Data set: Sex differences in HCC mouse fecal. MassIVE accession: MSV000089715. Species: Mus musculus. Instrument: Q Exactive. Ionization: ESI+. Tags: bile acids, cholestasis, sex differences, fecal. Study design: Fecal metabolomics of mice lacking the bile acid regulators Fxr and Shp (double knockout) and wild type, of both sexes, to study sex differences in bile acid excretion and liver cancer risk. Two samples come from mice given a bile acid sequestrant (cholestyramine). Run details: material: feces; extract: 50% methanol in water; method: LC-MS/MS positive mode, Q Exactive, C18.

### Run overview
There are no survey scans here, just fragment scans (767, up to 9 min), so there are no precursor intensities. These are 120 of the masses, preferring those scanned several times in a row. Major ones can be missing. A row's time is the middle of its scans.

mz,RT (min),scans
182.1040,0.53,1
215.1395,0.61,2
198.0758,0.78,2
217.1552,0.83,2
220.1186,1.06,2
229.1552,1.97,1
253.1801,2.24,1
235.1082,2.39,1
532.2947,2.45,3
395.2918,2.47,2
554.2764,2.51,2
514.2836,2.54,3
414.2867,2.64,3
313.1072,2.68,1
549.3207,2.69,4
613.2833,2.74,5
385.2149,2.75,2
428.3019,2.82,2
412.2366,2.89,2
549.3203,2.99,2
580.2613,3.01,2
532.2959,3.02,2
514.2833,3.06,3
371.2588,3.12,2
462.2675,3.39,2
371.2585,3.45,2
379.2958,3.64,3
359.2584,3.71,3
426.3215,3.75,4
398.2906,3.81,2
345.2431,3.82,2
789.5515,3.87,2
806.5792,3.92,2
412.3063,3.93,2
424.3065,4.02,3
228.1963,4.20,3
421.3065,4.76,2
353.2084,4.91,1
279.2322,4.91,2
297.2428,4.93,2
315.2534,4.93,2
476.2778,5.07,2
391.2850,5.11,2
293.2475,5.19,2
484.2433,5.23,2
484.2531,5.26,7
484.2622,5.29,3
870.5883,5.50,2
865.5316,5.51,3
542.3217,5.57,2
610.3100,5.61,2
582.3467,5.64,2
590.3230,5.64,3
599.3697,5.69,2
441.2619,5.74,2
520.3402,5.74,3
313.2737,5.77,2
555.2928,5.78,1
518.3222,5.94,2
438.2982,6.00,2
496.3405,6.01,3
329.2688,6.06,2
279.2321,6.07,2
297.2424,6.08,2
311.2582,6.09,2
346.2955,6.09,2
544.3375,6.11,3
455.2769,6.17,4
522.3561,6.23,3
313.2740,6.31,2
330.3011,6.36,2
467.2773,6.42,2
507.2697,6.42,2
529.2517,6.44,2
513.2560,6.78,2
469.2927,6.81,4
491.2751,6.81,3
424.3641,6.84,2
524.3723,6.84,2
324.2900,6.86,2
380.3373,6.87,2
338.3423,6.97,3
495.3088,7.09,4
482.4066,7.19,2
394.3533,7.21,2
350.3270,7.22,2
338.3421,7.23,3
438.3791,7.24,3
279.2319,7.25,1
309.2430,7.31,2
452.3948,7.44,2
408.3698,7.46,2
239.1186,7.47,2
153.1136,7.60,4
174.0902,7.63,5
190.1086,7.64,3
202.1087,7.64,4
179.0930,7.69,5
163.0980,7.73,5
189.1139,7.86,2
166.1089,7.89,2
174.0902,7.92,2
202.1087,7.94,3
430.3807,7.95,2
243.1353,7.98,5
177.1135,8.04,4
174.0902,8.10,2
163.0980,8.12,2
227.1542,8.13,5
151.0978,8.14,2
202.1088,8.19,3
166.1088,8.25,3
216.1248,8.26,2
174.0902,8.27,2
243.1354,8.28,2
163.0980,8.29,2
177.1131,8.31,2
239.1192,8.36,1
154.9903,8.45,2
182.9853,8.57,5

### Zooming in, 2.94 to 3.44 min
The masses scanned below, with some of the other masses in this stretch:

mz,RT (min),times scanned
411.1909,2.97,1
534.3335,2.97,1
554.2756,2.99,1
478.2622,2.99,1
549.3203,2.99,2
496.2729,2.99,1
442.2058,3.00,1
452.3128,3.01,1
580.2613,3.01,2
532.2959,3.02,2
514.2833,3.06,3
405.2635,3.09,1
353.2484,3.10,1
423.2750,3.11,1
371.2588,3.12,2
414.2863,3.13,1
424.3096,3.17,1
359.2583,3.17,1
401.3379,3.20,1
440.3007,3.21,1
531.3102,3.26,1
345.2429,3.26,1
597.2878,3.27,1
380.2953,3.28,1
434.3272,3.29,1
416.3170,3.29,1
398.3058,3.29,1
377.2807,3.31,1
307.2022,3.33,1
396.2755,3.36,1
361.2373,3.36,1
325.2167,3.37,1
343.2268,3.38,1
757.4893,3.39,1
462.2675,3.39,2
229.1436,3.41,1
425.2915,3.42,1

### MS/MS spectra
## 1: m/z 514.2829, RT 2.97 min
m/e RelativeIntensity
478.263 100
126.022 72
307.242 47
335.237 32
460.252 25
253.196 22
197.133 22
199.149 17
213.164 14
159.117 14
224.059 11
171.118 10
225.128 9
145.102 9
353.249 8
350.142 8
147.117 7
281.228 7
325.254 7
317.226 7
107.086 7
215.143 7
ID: The ion is C26H44NO7S+. (p = 1.00). Class: Steroids and steroid derivatives.
Peaks:
  478.263 C26H40NO5S+
  460.252 C26H38NO4S+
  353.249 C24H33O2+
  335.237 C24H31O+
  325.254 C23H33O+
  317.226 C24H29+
  307.242 C23H31+
  253.196 C19H25+
  225.128 C16H17O+
  224.059 C7H14NO5S+
  215.143 C15H19O+
  213.164 C16H21+
  199.149 C15H19+
  197.133 C15H17+
  171.118 C13H15+
  159.117 C12H15+
  147.117 C11H15+
  145.102 C11H13+
  126.022 C2H8NO3S+
  107.086 C8H11+

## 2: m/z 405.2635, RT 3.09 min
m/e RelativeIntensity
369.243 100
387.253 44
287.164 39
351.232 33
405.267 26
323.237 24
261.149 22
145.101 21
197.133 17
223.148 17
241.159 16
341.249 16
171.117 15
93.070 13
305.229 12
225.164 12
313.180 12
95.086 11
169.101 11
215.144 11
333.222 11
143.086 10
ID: The ion is C24H37O5+. (p = 1.00). Class: Steroids and steroid derivatives.
Peaks:
  405.267 C24H37O5+ precursor
  387.253 C24H35O4+
  369.243 C24H33O3+
  351.232 C24H31O2+
  341.249 C23H33O2+
  333.222 C24H29O+
  323.237 C23H31O+
  287.164 C18H23O3+
  261.149 C16H21O3+
  241.159 C17H21O+
  225.164 C17H21+
  197.133 C15H17+
  171.117 C13H15+
  169.101 C13H13+
  145.101 C11H13+
  143.086 C11H11+
  95.086 C7H11+
  93.070 C7H9+

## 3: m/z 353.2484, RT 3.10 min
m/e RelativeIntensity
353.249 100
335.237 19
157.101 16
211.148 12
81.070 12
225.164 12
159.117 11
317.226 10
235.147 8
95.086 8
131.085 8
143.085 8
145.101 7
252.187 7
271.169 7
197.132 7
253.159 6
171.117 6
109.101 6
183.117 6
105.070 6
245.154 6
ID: The ion is C24H33O2+. (p = 0.99). Class: Steroids and steroid derivatives. Possibly formed in the source.
Peaks:
  353.249 C24H33O2+ precursor
  335.237 C24H31O+
  317.226 C24H29+
  271.169 C18H23O2+
  253.159 C18H21O+
  252.187 C19H24+•
  245.154 C16H21O2+
  225.164 C17H21+
  211.148 C16H19+
  197.132 C15H17+
  183.117 C14H15+
  171.117 C13H15+
  159.117 C12H15+
  157.101 C12H13+
  145.101 C11H13+
  143.085 C11H11+
  131.085 C10H11+
  109.101 C8H13+
  105.070 C8H9+
  95.086 C7H11+
  81.070 C6H9+

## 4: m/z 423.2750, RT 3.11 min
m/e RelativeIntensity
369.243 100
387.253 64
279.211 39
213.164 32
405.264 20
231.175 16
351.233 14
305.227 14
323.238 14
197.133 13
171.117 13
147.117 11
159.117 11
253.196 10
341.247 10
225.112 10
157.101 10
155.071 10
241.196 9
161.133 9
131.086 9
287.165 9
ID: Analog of 3-alpha-7-beta-12-keto (CC(CCC(=O)O)C1CCC2C3C(O)CC4CC(O)CCC4(C)C3CC(=O)C12C); mass difference +15.9949, +O. 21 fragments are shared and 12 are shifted. Likely C24H38O6, observed as [M+H]+. Treat the relationship as a lead only.
Peaks:
  405.264 C24H37O5+
  387.253 C24H35O4+
  369.243 C24H33O3+
  351.233 C24H31O2+
  341.247 C23H33O2+
  323.238 C23H31O+
  231.175 C16H23O+
  225.112 C12H17O4+
  213.164 C16H21+
  197.133 C15H17+
  171.117 C13H15+
  161.133 C12H17+
  159.117 C12H15+
  157.101 C12H13+
  147.117 C11H15+
  131.086 C10H11+

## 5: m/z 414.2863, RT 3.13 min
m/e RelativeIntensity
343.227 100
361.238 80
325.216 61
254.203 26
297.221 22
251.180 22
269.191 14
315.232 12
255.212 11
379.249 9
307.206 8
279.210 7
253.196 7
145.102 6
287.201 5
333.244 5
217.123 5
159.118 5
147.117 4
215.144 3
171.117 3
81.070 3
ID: Likely formula C22H36O6 ([M+NH4]+, ion C22H40NO6+). (p = 0.95).
Peaks:
  379.249 C22H35O5+
  361.238 C22H33O4+
  343.227 C22H31O3+
  333.244 C21H33O3+
  325.216 C22H29O2+
  315.232 C21H31O2+
  297.221 C21H29O+
  287.201 C19H27O2+
  279.210 C21H27+
  269.191 C19H25O+
  255.212 C19H27+
  254.203 C19H26+•
  253.196 C19H25+
  251.180 C19H23+
  217.123 C14H17O2+
  159.118 C12H15+
  147.117 C11H15+
  145.102 C11H13+

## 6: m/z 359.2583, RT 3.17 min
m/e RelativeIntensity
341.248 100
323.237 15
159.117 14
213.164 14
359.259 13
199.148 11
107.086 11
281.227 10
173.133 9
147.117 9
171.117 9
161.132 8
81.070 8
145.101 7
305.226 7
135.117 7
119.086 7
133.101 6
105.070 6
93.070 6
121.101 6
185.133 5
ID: The ion is C23H35O3+. (p = 1.00). Class: Steroids and steroid derivatives.
Peaks:
  359.259 C23H35O3+ precursor
  341.248 C23H33O2+
  323.237 C23H31O+
  305.226 C23H29+
  281.227 C21H29+
  213.164 C16H21+
  199.148 C15H19+
  185.133 C14H17+
  173.133 C13H17+
  171.117 C13H15+
  161.132 C12H17+
  159.117 C12H15+
  147.117 C11H15+
  145.101 C11H13+
  135.117 C10H15+
  133.101 C10H13+
  121.101 C9H13+
  119.086 C9H11+
  107.086 C8H11+
  105.070 C8H9+
  93.070 C7H9+
  81.070 C6H9+

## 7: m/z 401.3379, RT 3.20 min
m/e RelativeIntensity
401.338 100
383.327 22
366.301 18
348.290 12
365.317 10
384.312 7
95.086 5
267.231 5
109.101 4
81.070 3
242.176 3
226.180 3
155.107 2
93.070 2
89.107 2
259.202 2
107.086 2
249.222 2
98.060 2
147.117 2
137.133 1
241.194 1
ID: Likely formula C22H44N2O4 ([M+H]+, ion C22H45N2O4+). (p = 0.91).
Peaks:
  401.338 C22H45N2O4+ precursor
  384.312 C22H42NO4+
  383.327 C22H43N2O3+
  366.301 C22H40NO3+
  365.317 C22H41N2O2+
  348.290 C22H38NO2+
  267.231 C17H31O2+
  259.202 C13H27N2O3+
  242.176 C13H24NO3+
  226.180 C13H24NO2+
  155.107 C9H15O2+
  147.117 C11H15+
  137.133 C10H17+
  109.101 C8H13+
  107.086 C8H11+
  98.060 C5H8NO+
  95.086 C7H11+
  93.070 C7H9+
  89.107 C4H13N2+
  81.070 C6H9+

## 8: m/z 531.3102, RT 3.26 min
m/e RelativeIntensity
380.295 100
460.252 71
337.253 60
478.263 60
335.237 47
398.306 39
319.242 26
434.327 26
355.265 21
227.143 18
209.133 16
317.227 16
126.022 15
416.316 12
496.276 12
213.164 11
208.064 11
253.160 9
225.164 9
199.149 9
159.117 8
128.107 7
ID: Tentative composition C26H47N2O7S+. Another ion of the same compound would help confirm this. (p = 0.90).
Peaks:
  478.263 C26H40NO5S+
  460.252 C26H38NO4S+
  434.327 C26H44NO4+
  355.265 C24H35O2+
  253.160 C18H21O+
  227.143 C16H19O+
  225.164 C17H21+
  213.164 C16H21+
  208.064 C7H14NO4S+
  199.149 C15H19+
  159.117 C12H15+
  128.107 C7H14NO+
  126.022 C2H8NO3S+

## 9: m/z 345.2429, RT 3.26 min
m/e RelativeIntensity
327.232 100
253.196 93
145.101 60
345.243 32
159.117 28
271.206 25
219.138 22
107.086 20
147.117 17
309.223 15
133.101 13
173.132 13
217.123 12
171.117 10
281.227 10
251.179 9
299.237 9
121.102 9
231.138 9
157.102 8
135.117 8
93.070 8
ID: Level 3: related to the [M+H-H2O]+ ion of a known compound, CC1(C(=O)O)CCCC2(C)C1CCC13CC(CCC21)C1(CO)OC31, with +C2H4 (+28.0313 Da). (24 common, 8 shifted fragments) That gives C22H33O3+. The formula is firmer than the structure.
Peaks:
  345.243 C22H33O3+ precursor
  327.232 C22H31O2+
  309.223 C22H29O+
  299.237 C21H31O+
  281.227 C21H29+
  271.206 C19H27O+
  253.196 C19H25+
  173.132 C13H17+
  171.117 C13H15+
  159.117 C12H15+
  157.102 C12H13+
  147.117 C11H15+
  145.101 C11H13+
  135.117 C10H15+
  133.101 C10H13+
  121.102 C9H13+
  107.086 C8H11+
  93.070 C7H9+

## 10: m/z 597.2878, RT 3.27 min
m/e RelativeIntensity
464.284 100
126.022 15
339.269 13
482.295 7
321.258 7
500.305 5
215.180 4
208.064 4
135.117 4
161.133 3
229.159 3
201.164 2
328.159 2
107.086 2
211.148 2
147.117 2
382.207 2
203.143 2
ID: The ion is C26H49N2O9S2+.

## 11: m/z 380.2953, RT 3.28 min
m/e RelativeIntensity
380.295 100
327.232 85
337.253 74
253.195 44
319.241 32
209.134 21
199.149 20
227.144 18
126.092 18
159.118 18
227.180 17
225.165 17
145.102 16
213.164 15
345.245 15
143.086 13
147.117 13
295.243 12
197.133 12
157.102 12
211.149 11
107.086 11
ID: Low-mass fragments fit 159.118 C12H15+, 157.102 C12H13+, 147.117 C11H15+, 145.102 C11H13+, 143.086 C11H11+, 126.092 C7H12NO+, 107.086 C8H11+. No formula scored well. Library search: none.

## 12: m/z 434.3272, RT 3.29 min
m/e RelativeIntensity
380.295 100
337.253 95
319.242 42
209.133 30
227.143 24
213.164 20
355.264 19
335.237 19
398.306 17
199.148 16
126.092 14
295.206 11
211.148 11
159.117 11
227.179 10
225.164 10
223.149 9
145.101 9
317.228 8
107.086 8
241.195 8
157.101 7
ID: The ion is C26H44NO4+. (p = 0.93). Class: Steroids and steroid derivatives.
Peaks:
  398.306 C26H40NO2+
  380.295 C26H38NO+
  355.264 C24H35O2+
  337.253 C24H33O+
  335.237 C24H31O+
  319.242 C24H31+
  317.228 C24H29+
  241.195 C18H25+
  227.143 C16H19O+
  225.164 C17H21+
  223.149 C17H19+
  213.164 C16H21+
  211.148 C16H19+
  209.133 C16H17+
  199.148 C15H19+
  159.117 C12H15+
  157.101 C12H13+
  145.101 C11H13+
  126.092 C7H12NO+
  107.086 C8H11+

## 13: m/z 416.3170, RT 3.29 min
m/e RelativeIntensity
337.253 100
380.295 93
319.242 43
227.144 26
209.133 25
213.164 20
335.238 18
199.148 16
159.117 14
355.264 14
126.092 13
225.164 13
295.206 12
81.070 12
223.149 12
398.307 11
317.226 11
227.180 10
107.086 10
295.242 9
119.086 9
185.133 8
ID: Likely CC(CCC(=O)OCCN)C1CCC2C3C(O)CC4CC(O)CCC4(C)C3CC(O)C12C (C26H45NO5, [M+H-2H2O]+). (p = 0.72).
Ranked candidates for C26H45NO5 [M+H-2H2O]+:
  CC(CCC(=O)OCCN)C1CCC2C3C(O)CC4CC(O)CCC4(C)C3CC(O)C12C (0.72)
  something else (0.28)
Peaks:
  398.307 C26H40NO2+
  380.295 C26H38NO+
  355.264 C24H35O2+
  337.253 C24H33O+
  335.238 C24H31O+
  319.242 C24H31+
  317.226 C24H29+
  295.242 C22H31+
  227.180 C17H23+
  227.144 C16H19O+
  225.164 C17H21+
  223.149 C17H19+
  213.164 C16H21+
  209.133 C16H17+
  199.148 C15H19+
  185.133 C14H17+
  159.117 C12H15+
  126.092 C7H12NO+
  119.086 C9H11+
  107.086 C8H11+
  81.070 C6H9+

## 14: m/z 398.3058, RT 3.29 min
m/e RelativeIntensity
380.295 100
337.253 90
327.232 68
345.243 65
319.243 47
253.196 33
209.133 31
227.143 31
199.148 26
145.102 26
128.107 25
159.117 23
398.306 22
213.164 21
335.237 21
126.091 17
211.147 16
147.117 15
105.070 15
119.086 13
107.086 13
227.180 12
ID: The ion is C26H40NO2+. (p = 1.00). Class: Steroids and steroid derivatives.
Peaks:
  398.306 C26H40NO2+ precursor
  380.295 C26H38NO+
  337.253 C24H33O+
  335.237 C24H31O+
  327.232 C22H31O2+
  319.243 C24H31+
  253.196 C19H25+
  227.180 C17H23+
  227.143 C16H19O+
  213.164 C16H21+
  209.133 C16H17+
  199.148 C15H19+
  159.117 C12H15+
  147.117 C11H15+
  145.102 C11H13+
  128.107 C7H14NO+
  126.091 C7H12NO+
  119.086 C9H11+
  107.086 C8H11+
  105.070 C8H9+

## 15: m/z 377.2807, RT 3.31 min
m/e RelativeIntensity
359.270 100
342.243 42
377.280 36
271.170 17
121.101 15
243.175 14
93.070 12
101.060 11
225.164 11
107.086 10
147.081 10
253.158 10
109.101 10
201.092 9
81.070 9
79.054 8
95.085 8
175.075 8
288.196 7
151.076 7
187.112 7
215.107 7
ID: Likely formula C22H36N2O3 ([M+H]+, ion C22H37N2O3+). (p = 0.74).
Peaks:
  377.280 C22H37N2O3+ precursor
  359.270 C22H35N2O2+
  342.243 C22H32NO2+
  288.196 C18H26NO2+
  243.175 C17H23O+
  201.092 C13H13O2+
  187.112 C13H15O+
  175.075 C11H11O2+
  151.076 C9H11O2+
  147.081 C10H11O+
  121.101 C9H13+
  109.101 C8H13+
  107.086 C8H11+
  101.060 C5H9O2+
  95.085 C7H11+
  93.070 C7H9+
  81.070 C6H9+
  79.054 C6H7+

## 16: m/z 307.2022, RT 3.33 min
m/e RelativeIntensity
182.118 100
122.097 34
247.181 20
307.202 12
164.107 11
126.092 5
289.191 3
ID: Tentative composition C17H27N2O3+. (p = 0.51).
Peaks:
  307.202 C17H27N2O3+ precursor
  247.181 C15H23N2O+
  182.118 C10H16NO2+
  164.107 C10H14NO+
  126.092 C7H12NO+
  122.097 C8H12N+

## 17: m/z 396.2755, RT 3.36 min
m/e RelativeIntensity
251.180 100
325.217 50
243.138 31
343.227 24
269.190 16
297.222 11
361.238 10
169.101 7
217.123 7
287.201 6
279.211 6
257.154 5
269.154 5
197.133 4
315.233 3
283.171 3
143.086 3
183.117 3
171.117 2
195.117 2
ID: Likely formula C22H34O5 ([M+NH4]+, ion C22H38NO5+). (p = 0.99).
Ranked candidates for C22H34O5 [M+NH4]+:
  CC(C(=O)O)C1CCC2C3C(O)CC4CC(O)CCC4(C)C3CC(=O)C12C (0.15)
  something else (0.85)
Peaks:
  361.238 C22H33O4+
  343.227 C22H31O3+
  325.217 C22H29O2+
  297.222 C21H29O+
  287.201 C19H27O2+
  279.211 C21H27+
  269.190 C19H25O+
  251.180 C19H23+
  217.123 C14H17O2+
  169.101 C13H13+

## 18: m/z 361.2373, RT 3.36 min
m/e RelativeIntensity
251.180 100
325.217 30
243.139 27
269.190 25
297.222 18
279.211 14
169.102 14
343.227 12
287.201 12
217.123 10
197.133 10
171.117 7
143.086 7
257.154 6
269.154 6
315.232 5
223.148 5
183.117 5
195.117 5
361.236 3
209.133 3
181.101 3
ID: Appears at about the same time as scan 17, and the two masses fit one molecule, C22H34O5, as [M+NH4]+ there and [M+H-H2O]+ here. The ion is then C22H33O4+.
Peaks:
  361.236 C22H33O4+ precursor
  343.227 C22H31O3+
  325.217 C22H29O2+
  315.232 C21H31O2+
  297.222 C21H29O+
  287.201 C19H27O2+
  279.211 C21H27+
  269.190 C19H25O+
  257.154 C17H21O2+
  251.180 C19H23+
  243.139 C16H19O2+
  217.123 C14H17O2+
  197.133 C15H17+
  195.117 C15H15+
  183.117 C14H15+
  171.117 C13H15+
  169.102 C13H13+
  143.086 C11H11+

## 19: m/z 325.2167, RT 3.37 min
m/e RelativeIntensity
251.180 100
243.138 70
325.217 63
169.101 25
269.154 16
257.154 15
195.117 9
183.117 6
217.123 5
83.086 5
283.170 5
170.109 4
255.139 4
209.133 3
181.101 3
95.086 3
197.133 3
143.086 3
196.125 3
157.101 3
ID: The ion is C22H29O2+. (p = 0.97).
Peaks:
  325.217 C22H29O2+ precursor
  283.170 C19H23O2+
  269.154 C18H21O2+
  257.154 C17H21O2+
  251.180 C19H23+
  243.138 C16H19O2+
  217.123 C14H17O2+
  195.117 C15H15+
  183.117 C14H15+
  169.101 C13H13+
  83.086 C6H11+

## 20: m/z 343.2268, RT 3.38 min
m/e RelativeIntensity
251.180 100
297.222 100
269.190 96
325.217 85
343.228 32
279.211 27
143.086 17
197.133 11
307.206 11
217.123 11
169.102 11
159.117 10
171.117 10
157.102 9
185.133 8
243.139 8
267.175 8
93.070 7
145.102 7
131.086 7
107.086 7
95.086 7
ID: Comes out with scan 17, and together they fit one molecule, C22H34O5, as [M+NH4]+ there and [M+H-2H2O]+ here. That would make the ion C22H31O3+.
Peaks:
  343.228 C22H31O3+ precursor
  325.217 C22H29O2+
  307.206 C22H27O+
  297.222 C21H29O+
  279.211 C21H27+
  269.190 C19H25O+
  267.175 C19H23O+
  251.180 C19H23+
  243.139 C16H19O2+
  217.123 C14H17O2+
  197.133 C15H17+
  185.133 C14H17+
  171.117 C13H15+
  169.102 C13H13+
  159.117 C12H15+
  157.102 C12H13+
  145.102 C11H13+
  143.086 C11H11+
  131.086 C10H11+
  107.086 C8H11+
  95.086 C7H11+
  93.070 C7H9+

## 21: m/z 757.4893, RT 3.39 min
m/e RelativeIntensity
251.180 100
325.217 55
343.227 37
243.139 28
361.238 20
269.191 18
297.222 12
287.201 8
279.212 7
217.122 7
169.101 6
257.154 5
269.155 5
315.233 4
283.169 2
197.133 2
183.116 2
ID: Comes out with scan 17, and together they fit one molecule, C22H34O5, as [M+NH4]+ there and [2M+H]+ here. The ion is then C44H69O10+.
Ranked candidates for C22H34O5 [2M+H]+:
  CC(C(=O)O)C1CCC2C3C(O)CC4CC(O)CCC4(C)C3CC(=O)C12C (0.14)
  CC(C(=O)O)C1CCC2C3C(=O)CC4CC(O)CCC4(C)C3C(O)CC12C (0.03)
  something else (0.83)
Peaks:
  361.238 C22H33O4+
  343.227 C22H31O3+
  325.217 C22H29O2+
  315.233 C21H31O2+
  297.222 C21H29O+
  287.201 C19H27O2+
  279.212 C21H27+
  269.191 C19H25O+
  269.155 C18H21O2+
  257.154 C17H21O2+
  251.180 C19H23+
  243.139 C16H19O2+
  217.122 C14H17O2+
  169.101 C13H13+

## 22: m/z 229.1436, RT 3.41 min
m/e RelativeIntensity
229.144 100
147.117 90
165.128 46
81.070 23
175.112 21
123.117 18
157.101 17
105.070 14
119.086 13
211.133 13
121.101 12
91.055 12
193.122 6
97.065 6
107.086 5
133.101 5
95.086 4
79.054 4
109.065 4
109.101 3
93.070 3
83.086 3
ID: Level 3: C12H20O4 | [M+H]+ | FA 12:2;O2 or isomer.
Peaks:
  229.144 C12H21O4+ precursor
  193.122 C12H17O2+
  175.112 C12H15O+
  165.128 C11H17O+
  157.101 C12H13+
  147.117 C11H15+
  133.101 C10H13+
  123.117 C9H15+
  121.101 C9H13+
  119.086 C9H11+
  109.101 C8H13+
  109.065 C7H9O+
  107.086 C8H11+
  105.070 C8H9+
  97.065 C6H9O+
  95.086 C7H11+
  93.070 C7H9+
  91.055 C7H7+
  83.086 C6H11+
  81.070 C6H9+
  79.054 C6H7+

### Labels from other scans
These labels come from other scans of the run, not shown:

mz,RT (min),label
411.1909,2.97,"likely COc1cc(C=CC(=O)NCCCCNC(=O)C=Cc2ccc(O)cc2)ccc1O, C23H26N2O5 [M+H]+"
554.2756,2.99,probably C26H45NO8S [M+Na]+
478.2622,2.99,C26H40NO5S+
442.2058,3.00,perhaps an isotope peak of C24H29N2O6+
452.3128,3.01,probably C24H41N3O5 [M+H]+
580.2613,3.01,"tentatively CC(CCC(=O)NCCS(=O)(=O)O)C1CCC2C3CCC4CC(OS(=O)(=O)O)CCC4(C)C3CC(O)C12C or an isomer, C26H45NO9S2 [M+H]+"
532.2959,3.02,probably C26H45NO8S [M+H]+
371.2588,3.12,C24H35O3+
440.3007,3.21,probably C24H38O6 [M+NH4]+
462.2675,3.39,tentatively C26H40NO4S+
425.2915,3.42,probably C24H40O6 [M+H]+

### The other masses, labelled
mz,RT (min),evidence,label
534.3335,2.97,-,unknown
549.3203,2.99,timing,probably [M+NH4]+ of the molecule that gives 532.2959 (C26H45NO8S)
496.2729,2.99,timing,probably [M+H-2H2O]+ of the molecule that gives 532.2959 (C26H45NO8S)
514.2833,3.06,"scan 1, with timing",probably [M+H-H2O]+ of the molecule that gives 532.2959 (C26H45NO8S)
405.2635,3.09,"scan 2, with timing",probably [M+H-H2O]+ of the molecule that gives 423.2750 (C24H38O6)
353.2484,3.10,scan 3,C24H33O2+
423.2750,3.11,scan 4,probably C24H38O6 [M+H]+
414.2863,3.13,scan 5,probably C22H36O6 [M+NH4]+
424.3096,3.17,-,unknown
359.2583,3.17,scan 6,C23H35O3+
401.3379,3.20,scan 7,probably C22H44N2O4 [M+H]+
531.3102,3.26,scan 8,tentatively C26H47N2O7S+
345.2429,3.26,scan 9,C22H33O3+
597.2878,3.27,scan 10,probably C26H49N2O9S2+
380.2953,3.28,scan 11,unknown
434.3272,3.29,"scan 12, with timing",probably [M+H-H2O]+ of the molecule that gives 416.3170 (C26H45NO5)
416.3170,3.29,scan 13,"likely CC(CCC(=O)OCCN)C1CCC2C3C(O)CC4CC(O)CCC4(C)C3CC(O)C12C, C26H45NO5 [M+H-2H2O]+"
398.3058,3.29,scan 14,C26H40NO2+
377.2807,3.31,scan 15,probably C22H36N2O3 [M+H]+
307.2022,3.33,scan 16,tentatively C17H27N2O3+
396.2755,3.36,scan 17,probably C22H34O5 [M+NH4]+
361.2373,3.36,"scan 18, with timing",probably [M+H-H2O]+ of the molecule that gives 396.2755 (C22H34O5)
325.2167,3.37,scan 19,C22H29O2+
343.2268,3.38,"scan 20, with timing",probably [M+H-2H2O]+ of the molecule that gives 396.2755 (C22H34O5)
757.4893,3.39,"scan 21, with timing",probably [2M+H]+ of the molecule that gives 396.2755 (C22H34O5)
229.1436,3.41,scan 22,"tentatively FA 12:2;O2 or an isomer, C12H20O4 [M+H]+"

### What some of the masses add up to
- At 3.02 min, 4 masses probably come from one molecule, C26H45NO8S: 532.2959 [M+H]+, 549.3203 [M+NH4]+, 514.2833 [M+H-H2O]+ and 496.2729 [M+H-2H2O]+.
- At 3.11 min, 2 masses probably come from one molecule, C24H38O6: 423.2750 [M+H]+ and 405.2635 [M+H-H2O]+.
- At 3.29 min, 2 masses probably come from one molecule, likely CC(CCC(=O)OCCN)C1CCC2C3C(O)CC4CC(O)CCC4(C)C3CC(O)C12C (C26H45NO5): 416.3170 [M+H-2H2O]+ and 434.3272 [M+H-H2O]+.
- At 3.36 min, 4 masses probably come from one molecule, C22H34O5: 396.2755 [M+NH4]+, 361.2373 [M+H-H2O]+, 343.2268 [M+H-2H2O]+ and 757.4893 [2M+H]+.